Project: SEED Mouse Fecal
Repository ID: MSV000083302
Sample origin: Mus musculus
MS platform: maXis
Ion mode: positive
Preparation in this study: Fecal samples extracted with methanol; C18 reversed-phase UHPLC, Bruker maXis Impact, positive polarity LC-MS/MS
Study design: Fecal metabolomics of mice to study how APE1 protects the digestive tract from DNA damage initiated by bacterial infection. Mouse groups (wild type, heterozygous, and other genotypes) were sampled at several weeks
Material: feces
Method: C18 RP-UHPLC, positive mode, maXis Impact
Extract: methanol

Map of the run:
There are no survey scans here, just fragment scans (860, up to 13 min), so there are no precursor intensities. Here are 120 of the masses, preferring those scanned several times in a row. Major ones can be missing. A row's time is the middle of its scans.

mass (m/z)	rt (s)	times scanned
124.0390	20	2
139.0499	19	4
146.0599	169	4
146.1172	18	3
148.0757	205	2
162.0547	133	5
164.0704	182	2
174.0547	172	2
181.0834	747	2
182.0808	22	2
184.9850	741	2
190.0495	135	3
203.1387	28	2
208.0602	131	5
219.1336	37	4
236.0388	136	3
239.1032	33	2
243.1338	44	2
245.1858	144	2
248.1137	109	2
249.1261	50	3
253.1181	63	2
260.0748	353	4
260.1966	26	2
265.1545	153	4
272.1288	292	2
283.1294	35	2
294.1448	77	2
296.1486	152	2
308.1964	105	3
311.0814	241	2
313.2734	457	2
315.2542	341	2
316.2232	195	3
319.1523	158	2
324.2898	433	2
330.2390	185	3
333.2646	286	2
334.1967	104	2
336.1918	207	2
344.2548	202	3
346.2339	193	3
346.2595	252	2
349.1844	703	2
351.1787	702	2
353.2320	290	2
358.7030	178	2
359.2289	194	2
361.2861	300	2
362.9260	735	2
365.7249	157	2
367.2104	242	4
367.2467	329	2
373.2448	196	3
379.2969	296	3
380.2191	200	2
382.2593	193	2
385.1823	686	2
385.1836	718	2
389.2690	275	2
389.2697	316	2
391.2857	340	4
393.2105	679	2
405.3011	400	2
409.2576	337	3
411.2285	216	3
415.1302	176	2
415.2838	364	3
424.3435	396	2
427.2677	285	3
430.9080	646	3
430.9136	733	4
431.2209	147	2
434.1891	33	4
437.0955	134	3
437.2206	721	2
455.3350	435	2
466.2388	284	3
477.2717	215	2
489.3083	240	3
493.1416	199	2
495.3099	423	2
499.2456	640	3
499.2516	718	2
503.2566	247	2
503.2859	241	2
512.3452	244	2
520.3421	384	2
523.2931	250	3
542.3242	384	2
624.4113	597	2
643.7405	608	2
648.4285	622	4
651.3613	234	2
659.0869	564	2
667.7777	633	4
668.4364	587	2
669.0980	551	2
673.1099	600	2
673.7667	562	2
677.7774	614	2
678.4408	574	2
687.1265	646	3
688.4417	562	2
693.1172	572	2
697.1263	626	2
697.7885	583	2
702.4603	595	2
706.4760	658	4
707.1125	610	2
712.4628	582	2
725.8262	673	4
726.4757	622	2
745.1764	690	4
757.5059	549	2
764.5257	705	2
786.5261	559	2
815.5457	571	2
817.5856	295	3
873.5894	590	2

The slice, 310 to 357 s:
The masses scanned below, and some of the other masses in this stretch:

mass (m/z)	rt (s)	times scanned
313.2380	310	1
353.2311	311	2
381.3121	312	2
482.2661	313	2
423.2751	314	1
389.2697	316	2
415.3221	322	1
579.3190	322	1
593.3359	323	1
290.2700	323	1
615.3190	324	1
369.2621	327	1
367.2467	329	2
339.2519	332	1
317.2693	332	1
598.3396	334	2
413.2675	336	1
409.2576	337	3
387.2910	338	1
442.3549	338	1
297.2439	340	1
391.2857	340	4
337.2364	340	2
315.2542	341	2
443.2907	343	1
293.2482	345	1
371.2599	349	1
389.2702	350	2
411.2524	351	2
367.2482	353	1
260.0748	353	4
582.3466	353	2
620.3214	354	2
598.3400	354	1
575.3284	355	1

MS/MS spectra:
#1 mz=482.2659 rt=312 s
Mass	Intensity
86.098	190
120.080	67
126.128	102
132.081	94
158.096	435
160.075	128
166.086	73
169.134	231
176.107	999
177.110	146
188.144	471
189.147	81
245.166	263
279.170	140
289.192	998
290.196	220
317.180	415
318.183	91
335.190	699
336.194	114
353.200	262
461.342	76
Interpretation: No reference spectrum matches. Ranked ion formulas (unconfirmed): C27H36N3O5+, score 0.17. Small ions: 158.096 C11H12N+, 132.081 C9H10N+, 126.128 C8H16N+.

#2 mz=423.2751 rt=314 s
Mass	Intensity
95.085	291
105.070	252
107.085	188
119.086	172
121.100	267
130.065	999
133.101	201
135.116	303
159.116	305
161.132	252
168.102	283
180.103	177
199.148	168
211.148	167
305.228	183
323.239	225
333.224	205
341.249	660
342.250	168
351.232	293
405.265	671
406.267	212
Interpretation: Ion formula probably C24H39O6+. This scan alone may not settle the call. Estimated probability 0.77.
Peak assignments: 95.085 C7H11+; 105.070 C8H9+; 107.085 C8H11+; 119.086 C9H11+; 121.100 C9H13+; 133.101 C10H13+; 135.116 C10H15+; 159.116 C12H15+; 161.132 C12H17+; 199.148 C15H19+; 211.148 C16H19+; 305.228 C23H29+; 323.239 C23H31O+; 341.249 C23H33O2+; 351.232 C24H31O2+; 405.265 C24H37O5+ (H2O lost)

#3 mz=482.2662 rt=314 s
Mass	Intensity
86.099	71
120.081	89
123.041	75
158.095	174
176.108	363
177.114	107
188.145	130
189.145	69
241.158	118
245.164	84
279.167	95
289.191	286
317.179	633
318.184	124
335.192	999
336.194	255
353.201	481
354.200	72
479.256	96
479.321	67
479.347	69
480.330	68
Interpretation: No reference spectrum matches. Formula: undetermined. Small ions: 120.081 C8H10N+.

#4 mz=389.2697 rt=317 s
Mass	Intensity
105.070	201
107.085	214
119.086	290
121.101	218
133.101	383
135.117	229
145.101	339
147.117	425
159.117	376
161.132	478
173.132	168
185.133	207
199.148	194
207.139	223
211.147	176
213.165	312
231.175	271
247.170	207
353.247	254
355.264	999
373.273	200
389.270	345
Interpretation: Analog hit: 1,3,12-Trihydroxycholan-24-oic acid | CC(CCC(=O)O)C1CCC2C3CCC4CC(O)CC(O)C4(C)C3CC(O)C12C | [M+H-2H2O]+ | delta +15.9949 | +O. Ion formula C24H37O4+. Likely change: an extra oxygen (hydroxylated or oxidized form). The scaffold is a hypothesis.
Peak assignments: 105.070 C8H9+; 107.085 C8H11+; 119.086 C9H11+; 121.101 C9H13+; 133.101 C10H13+; 135.117 C10H15+; 145.101 C11H13+; 147.117 C11H15+; 159.117 C12H15+; 161.132 C12H17+; 173.132 C13H17+; 185.133 C14H17+; 199.148 C15H19+; 207.139 C13H19O2+; 211.147 C16H19+; 213.165 C16H21+; 231.175 C16H23O+; 247.170 C16H23O2+; 353.247 C24H33O2+ (2 H2O lost); 389.270 C24H37O4+ (precursor)

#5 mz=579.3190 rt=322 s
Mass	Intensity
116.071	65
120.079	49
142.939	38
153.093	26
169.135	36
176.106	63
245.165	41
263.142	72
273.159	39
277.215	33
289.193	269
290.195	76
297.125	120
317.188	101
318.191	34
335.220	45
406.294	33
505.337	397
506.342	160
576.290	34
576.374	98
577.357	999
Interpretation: Ion formula probably C32H43N4O6+. Some main peaks are unassigned, so the spectrum may be mixed.

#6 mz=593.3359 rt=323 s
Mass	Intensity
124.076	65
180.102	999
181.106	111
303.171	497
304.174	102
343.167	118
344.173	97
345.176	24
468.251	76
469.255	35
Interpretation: Tentatively Urobilinogen, CCC1=C(C)C(Cc2[nH]c(Cc3[nH]c(CC4NC(=O)C(C)=C4CC)c(C)c3CCC(=O)O)c(CCC(=O)O)c2C)NC1=O (C33H44N4O6, [M+H]+). Estimated probability 0.65. Class: Tetrapyrroles and derivatives.
Peak assignments: 124.076 C7H10NO+; 180.102 C10H14NO2+; 303.171 C17H23N2O3+; 343.167 C19H23N2O4+
Chance of each structure for C33H44N4O6 [M+H]+: 0.65 Urobilinogen, CCC1=C(C)C(Cc2[nH]c(Cc3[nH]c(CC4NC(=O)C(C)=C4CC)c(C)c3CCC(=O)O)c(CCC(=O)O)c2C)NC1=O; 0.06 CCC1=C(C)C(Cc2[nH]c(Cc3[nH]c(CC4NC(=O)C(CC)=C4C)c(C)c3CCC(=O)O)c(CCC(=O)O)c2C)NC1=O; 0.29 something else

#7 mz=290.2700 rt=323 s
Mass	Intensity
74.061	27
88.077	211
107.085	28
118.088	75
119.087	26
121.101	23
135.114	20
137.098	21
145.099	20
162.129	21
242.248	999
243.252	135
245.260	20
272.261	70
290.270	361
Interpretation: Ion formula probably C16H36NO3+. Estimated probability 0.50.
Peak assignments: 88.077 C4H10NO+; 242.248 C15H32NO+ (CH4O2 lost); 290.270 C16H36NO3+ (precursor)
Chance of each structure for C16H36NO3 [M]+: 0.43 dodecyl-hydroxy-bis(2-hydroxyethyl)azanium, CCCCCCCCCCCC[N+](O)(CCO)CCO; 0.57 something else

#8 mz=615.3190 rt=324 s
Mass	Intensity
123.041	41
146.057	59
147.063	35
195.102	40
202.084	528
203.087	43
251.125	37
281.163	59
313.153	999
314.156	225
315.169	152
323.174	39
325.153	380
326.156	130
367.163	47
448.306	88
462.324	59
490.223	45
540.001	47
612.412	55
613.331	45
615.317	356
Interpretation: Elutes with scan 6, and the two masses fit one molecule, C33H44N4O6, as [M+H]+ there and [M+Na]+ here. Tentatively Urobilinogen, CCC1=C(C)C(Cc2[nH]c(Cc3[nH]c(CC4NC(=O)C(C)=C4CC)c(C)c3CCC(=O)O)c(CCC(=O)O)c2C)NC1=O (C33H44N4O6, [M+Na]+). Estimated probability 0.53. Class: Tetrapyrroles and derivatives.
Peak assignments: 195.102 C11H15O3+; 615.317 C33H44N4NaO6+ (precursor)
Chance of each structure for C33H44N4O6 [M+Na]+: 0.53 Urobilinogen, CCC1=C(C)C(Cc2[nH]c(Cc3[nH]c(CC4NC(=O)C(C)=C4CC)c(C)c3CCC(=O)O)c(CCC(=O)O)c2C)NC1=O; 0.16 CCC1=C(C)C(Cc2[nH]c(Cc3[nH]c(CC4NC(=O)C(CC)=C4C)c(C)c3CCC(=O)O)c(CCC(=O)O)c2C)NC1=O; 0.31 something else

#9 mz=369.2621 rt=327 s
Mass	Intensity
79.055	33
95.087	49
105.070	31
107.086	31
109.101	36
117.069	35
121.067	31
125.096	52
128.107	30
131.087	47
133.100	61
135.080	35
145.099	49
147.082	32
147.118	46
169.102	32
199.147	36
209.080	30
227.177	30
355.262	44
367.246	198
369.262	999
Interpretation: Ion formula probably C21H37O5+. This scan alone may not settle the call.

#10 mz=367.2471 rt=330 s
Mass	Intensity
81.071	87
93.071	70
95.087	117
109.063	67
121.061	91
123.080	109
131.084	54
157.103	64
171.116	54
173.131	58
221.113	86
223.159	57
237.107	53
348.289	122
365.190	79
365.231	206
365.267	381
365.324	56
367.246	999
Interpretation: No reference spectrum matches. Formula: undetermined. Small ions: 95.087 C7H11+, 93.071 C7H9+.

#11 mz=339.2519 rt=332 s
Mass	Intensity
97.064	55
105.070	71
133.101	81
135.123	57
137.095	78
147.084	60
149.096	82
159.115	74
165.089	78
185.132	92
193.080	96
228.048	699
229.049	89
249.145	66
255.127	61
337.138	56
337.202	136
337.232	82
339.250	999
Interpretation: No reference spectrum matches. Formula: undetermined. Small ions: 133.101 C10H13+, 105.070 C8H9+.

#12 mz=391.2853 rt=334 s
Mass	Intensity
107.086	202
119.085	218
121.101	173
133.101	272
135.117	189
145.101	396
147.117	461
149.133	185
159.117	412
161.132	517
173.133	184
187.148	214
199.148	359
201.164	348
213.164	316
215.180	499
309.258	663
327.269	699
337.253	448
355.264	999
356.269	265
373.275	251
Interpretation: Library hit: 12-Ketolithocholic acid; C24H38O4; [M+H]+; CC(CCC(=O)O)C1CCC2C3CCC4CC(O)CCC4(C)C3CC(=O)C12C. No standard was run, so an isomer is possible. Belongs to Steroids and steroid derivatives.
Peak assignments: 107.086 C8H11+; 119.085 C9H11+; 121.101 C9H13+; 133.101 C10H13+; 135.117 C10H15+; 145.101 C11H13+; 147.117 C11H15+; 149.133 C11H17+; 159.117 C12H15+; 161.132 C12H17+; 173.133 C13H17+; 187.148 C14H19+; 199.148 C15H19+; 201.164 C15H21+; 213.164 C16H21+; 215.180 C16H23+; 309.258 C23H33+; 327.269 C23H35O+ (CH2O2 + H2O lost); 337.253 C24H33O+ (3 H2O lost); 355.264 C24H35O2+ (2 H2O lost); 373.275 C24H37O3+ (H2O lost)

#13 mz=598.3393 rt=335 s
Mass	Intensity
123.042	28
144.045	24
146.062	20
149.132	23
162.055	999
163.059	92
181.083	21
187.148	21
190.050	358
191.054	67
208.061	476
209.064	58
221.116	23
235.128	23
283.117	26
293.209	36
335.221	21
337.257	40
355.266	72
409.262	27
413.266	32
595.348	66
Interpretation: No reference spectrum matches. Ranked ion formulas (unconfirmed): C34H48NO8+, score 0.28.

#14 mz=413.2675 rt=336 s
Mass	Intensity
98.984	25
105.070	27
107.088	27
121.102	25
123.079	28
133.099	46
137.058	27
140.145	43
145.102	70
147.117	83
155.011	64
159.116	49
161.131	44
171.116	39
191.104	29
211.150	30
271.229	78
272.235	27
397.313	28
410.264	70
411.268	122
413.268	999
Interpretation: Appears at about the same time as scan 12, and together they fit one molecule, C24H38O4, as [M+H]+ there and [M+Na]+ here. That would make the ion C24H38NaO4+.
Peak assignments: 105.070 C8H9+; 121.102 C9H13+; 123.079 C6H12NaO+; 137.058 C6H10NaO2+; 145.102 C11H13+; 147.117 C11H15+; 159.116 C12H15+; 191.104 C10H16NaO2+; 413.268 C24H38NaO4+ (precursor)
Chance of each structure for C24H38O4 [M+Na]+: 0.09 Apocholic acid, CC(CCC(=O)O)C1CCC2=C3CCC4CC(O)CCC4(C)C3CC(O)C21C; 0.04 3beta,6beta-Dihydroxychol-4-en-24-oic Acid, CC(CCC(=O)O)C1CCC2C3CC(O)C4=CC(O)CCC4(C)C3CCC12C; 0.87 something else

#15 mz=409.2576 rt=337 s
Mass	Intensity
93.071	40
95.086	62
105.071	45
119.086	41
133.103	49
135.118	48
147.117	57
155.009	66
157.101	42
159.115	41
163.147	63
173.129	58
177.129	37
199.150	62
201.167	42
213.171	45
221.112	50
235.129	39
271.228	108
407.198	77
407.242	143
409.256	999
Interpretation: Ion formula probably C23H37O6+. This scan alone may not settle the call.

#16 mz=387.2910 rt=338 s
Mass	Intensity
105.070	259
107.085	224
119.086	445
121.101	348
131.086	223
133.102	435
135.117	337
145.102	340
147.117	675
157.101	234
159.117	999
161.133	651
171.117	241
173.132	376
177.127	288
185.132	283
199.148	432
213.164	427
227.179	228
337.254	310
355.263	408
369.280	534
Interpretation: Likely COC(=O)CCC(C)C1CCC2C3C(O)C(O)C4CC(O)CCC4(C)C3CCC12C or a close isomer (C25H42O5, [M+H-2H2O]+). Estimated probability 0.83. Class: Steroids and steroid derivatives.
Peak assignments: 105.070 C8H9+; 107.085 C8H11+; 119.086 C9H11+; 121.101 C9H13+; 131.086 C10H11+; 133.102 C10H13+; 135.117 C10H15+; 145.102 C11H13+; 147.117 C11H15+; 157.101 C12H13+; 159.117 C12H15+; 161.133 C12H17+; 171.117 C13H15+; 173.132 C13H17+; 177.127 C12H17O+; 185.132 C14H17+; 199.148 C15H19+; 213.164 C16H21+; 227.179 C17H23+; 337.254 C24H33O+; 355.263 C24H35O2+ (CH4O lost); 369.280 C25H37O2+ (H2O lost)
Chance of each structure: 0.23 COC(=O)CCC(C)C1CCC2C3C(O)C(O)C4CC(O)CCC4(C)C3CCC12C as [M+H-2H2O]+; 0.08 COC(=O)CCC(C)C1CCC2C3C(O)CC4(O)CC(O)CCC4(C)C3CCC12C as [M+H-2H2O]+; 0.04 COC(=O)CCC(C)C1CCC2C3CC(=O)C4CC(O)CCC4(C)C3CCC12C as [M+H-H2O]+; 0.65 something else

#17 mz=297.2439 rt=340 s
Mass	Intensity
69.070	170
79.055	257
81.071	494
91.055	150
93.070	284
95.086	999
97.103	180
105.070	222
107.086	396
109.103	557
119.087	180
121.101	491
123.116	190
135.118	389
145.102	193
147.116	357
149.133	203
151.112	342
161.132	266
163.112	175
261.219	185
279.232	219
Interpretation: A weak lead: FA 18:2;O, C18H32O3, [M+H]+. Estimated probability 0.54.
Peak assignments: 69.070 C5H9+; 79.055 C6H7+; 91.055 C7H7+; 93.070 C7H9+; 95.086 C7H11+; 105.070 C8H9+; 107.086 C8H11+; 121.101 C9H13+; 123.116 C9H15+; 135.118 C10H15+; 145.102 C11H13+; 147.116 C11H15+; 149.133 C11H17+; 151.112 C10H15O+; 161.132 C12H17+; 163.112 C11H15O+; 279.232 C18H31O2+ (H2O lost)

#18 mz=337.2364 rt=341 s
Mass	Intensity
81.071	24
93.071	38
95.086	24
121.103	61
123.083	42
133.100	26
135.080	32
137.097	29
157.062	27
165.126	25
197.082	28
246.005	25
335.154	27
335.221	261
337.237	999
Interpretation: Ion formula C18H34NaO4+; adduct and structure open. Another ion of the same compound would help confirm this.

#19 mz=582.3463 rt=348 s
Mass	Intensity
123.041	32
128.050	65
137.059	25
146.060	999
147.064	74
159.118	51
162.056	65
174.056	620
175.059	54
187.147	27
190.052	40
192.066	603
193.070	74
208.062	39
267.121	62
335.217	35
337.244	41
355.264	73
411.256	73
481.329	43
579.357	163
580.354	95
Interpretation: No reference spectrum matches. Ranked ion formulas (unconfirmed): C31H52NO7S+, score 0.17. Small ions: 159.118 C12H15+, 128.050 C9H6N+.

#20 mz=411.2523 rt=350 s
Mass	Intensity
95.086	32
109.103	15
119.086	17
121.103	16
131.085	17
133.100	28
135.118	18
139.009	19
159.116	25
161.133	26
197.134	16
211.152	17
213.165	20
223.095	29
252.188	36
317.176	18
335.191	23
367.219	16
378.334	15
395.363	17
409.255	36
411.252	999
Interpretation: Ion formula probably C24H36NaO4+. This scan alone may not settle the call. Estimated probability 0.78.
Peak assignments: 95.086 C7H11+; 119.086 C9H11+; 131.085 C10H11+; 133.100 C10H13+; 135.118 C10H15+; 159.116 C12H15+; 161.133 C12H17+; 197.134 C15H17+; 213.165 C16H21+; 223.095 C10H16NaO4+; 252.188 C19H24+•; 317.176 C19H25O4+ (C5H11Na lost); 411.252 C24H36NaO4+ (precursor)

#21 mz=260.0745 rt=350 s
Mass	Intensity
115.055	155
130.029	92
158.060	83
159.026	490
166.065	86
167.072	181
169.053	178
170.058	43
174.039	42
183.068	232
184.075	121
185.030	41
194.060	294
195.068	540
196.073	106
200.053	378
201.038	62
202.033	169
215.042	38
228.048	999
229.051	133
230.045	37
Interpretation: Ion C14H14NO2S+, likely [M+H]+ of C14H13NO2S; structure open. Estimated probability 0.81.
Peak assignments: 115.055 C9H7+; 158.060 C10H8NO+; 159.026 C10H7S+; 166.065 C12H8N+ (C2H6O2S lost); 167.072 C12H9N+•; 169.053 C11H7NO+•; 183.068 C12H9NO+•; 194.060 C13H8NO+; 195.068 C13H9NO+•; 200.053 C12H10NS+ (C2H4O2 lost); 201.038 C12H9OS+ (C2H5NO lost); 202.033 C11H8NOS+ (C3H6O lost); 228.048 C13H10NOS+ (CH4O lost)
Chance of each structure for C14H13NO2S [M+H]+: 0.11 COC(=O)C1=CSC(C)c2c1[nH]c1ccccc21; 0.89 something else

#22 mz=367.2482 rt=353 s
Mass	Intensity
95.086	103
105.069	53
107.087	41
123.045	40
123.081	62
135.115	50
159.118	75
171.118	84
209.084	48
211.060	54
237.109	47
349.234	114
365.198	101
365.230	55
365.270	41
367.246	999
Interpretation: Ion formula probably C21H35O5+.

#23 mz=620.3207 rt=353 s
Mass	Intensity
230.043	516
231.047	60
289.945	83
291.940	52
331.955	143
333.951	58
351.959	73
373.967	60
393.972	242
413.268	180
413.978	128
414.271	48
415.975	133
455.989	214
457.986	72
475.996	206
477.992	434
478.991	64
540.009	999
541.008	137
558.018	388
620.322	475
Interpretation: Ion formula probably C34H47NNaO8+. Another ion of the same compound would help confirm this. Some main peaks are unassigned, so the spectrum may be mixed.

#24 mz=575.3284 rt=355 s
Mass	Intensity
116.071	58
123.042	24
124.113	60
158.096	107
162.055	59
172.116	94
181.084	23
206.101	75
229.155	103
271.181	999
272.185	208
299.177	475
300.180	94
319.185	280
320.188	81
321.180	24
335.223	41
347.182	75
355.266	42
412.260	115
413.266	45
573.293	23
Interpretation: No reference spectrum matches. Formula: undetermined. Small ions: 158.096 C11H12N+, 124.113 C8H14N+, 116.071 C5H10NO2+.

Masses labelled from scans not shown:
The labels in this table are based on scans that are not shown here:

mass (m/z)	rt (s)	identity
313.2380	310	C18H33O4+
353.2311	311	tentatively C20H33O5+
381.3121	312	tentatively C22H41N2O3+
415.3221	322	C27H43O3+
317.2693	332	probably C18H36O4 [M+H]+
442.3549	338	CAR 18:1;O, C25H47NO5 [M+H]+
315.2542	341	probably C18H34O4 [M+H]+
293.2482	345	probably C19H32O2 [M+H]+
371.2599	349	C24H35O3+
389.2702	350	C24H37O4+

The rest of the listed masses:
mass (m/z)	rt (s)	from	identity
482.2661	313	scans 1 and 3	unlabelled
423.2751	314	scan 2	tentatively C24H39O6+
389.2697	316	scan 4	C24H37O4+
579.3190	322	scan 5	tentatively C32H43N4O6+ (the spectrum may be mixed)
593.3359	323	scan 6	tentatively Urobilinogen, C33H44N4O6 [M+H]+
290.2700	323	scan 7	tentatively C16H36NO3+
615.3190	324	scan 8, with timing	probably [M+Na]+ of the molecule that gives 593.3359 (tentatively Urobilinogen)
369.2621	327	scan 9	tentatively C21H37O5+
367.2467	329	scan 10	unlabelled
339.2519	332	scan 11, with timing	probably [M+Na]+ of the molecule that gives 317.2693 (C18H36O4)
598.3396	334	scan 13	unlabelled
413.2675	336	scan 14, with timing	probably [M+Na]+ of the molecule that gives 391.2857 (putatively 12-Ketolithocholic acid)
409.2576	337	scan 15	tentatively C23H37O6+
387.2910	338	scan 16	likely COC(=O)CCC(C)C1CCC2C3C(O)C(O)C4CC(O)CCC4(C)C3CCC12C or an isomer, C25H42O5 [M+H-2H2O]+
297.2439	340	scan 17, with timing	tentatively FA 18:2;O, C18H32O3 [M+H]+, though it may just be [M+H-H2O]+ of the molecule that gives 315.2542 (C18H34O4)
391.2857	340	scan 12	putatively 12-Ketolithocholic acid, C24H38O4 [M+H]+
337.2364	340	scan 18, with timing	probably [M+Na]+ of the molecule that gives 315.2542 (C18H34O4)
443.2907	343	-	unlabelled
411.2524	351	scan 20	tentatively C24H36NaO4+
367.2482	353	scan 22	tentatively C21H35O5+
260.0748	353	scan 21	probably C14H13NO2S [M+H]+
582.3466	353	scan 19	unlabelled
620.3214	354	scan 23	tentatively C34H47NNaO8+ (the spectrum may be mixed)
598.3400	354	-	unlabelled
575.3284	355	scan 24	unlabelled

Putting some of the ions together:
- At 323 s, 2 masses probably come from one molecule, tentatively Urobilinogen (C33H44N4O6): 593.3359 [M+H]+ and 615.3190 [M+Na]+.
- At 332 s, 2 masses probably come from one molecule, C18H36O4: 317.2693 [M+H]+ and 339.2519 [M+Na]+.
- At 340 s, 2 masses probably come from one molecule, putatively 12-Ketolithocholic acid (C24H38O4): 391.2857 [M+H]+ and 413.2675 [M+Na]+.
- At 341 s, 2 masses probably come from one molecule, C18H34O4: 315.2542 [M+H]+ and 337.2364 [M+Na]+.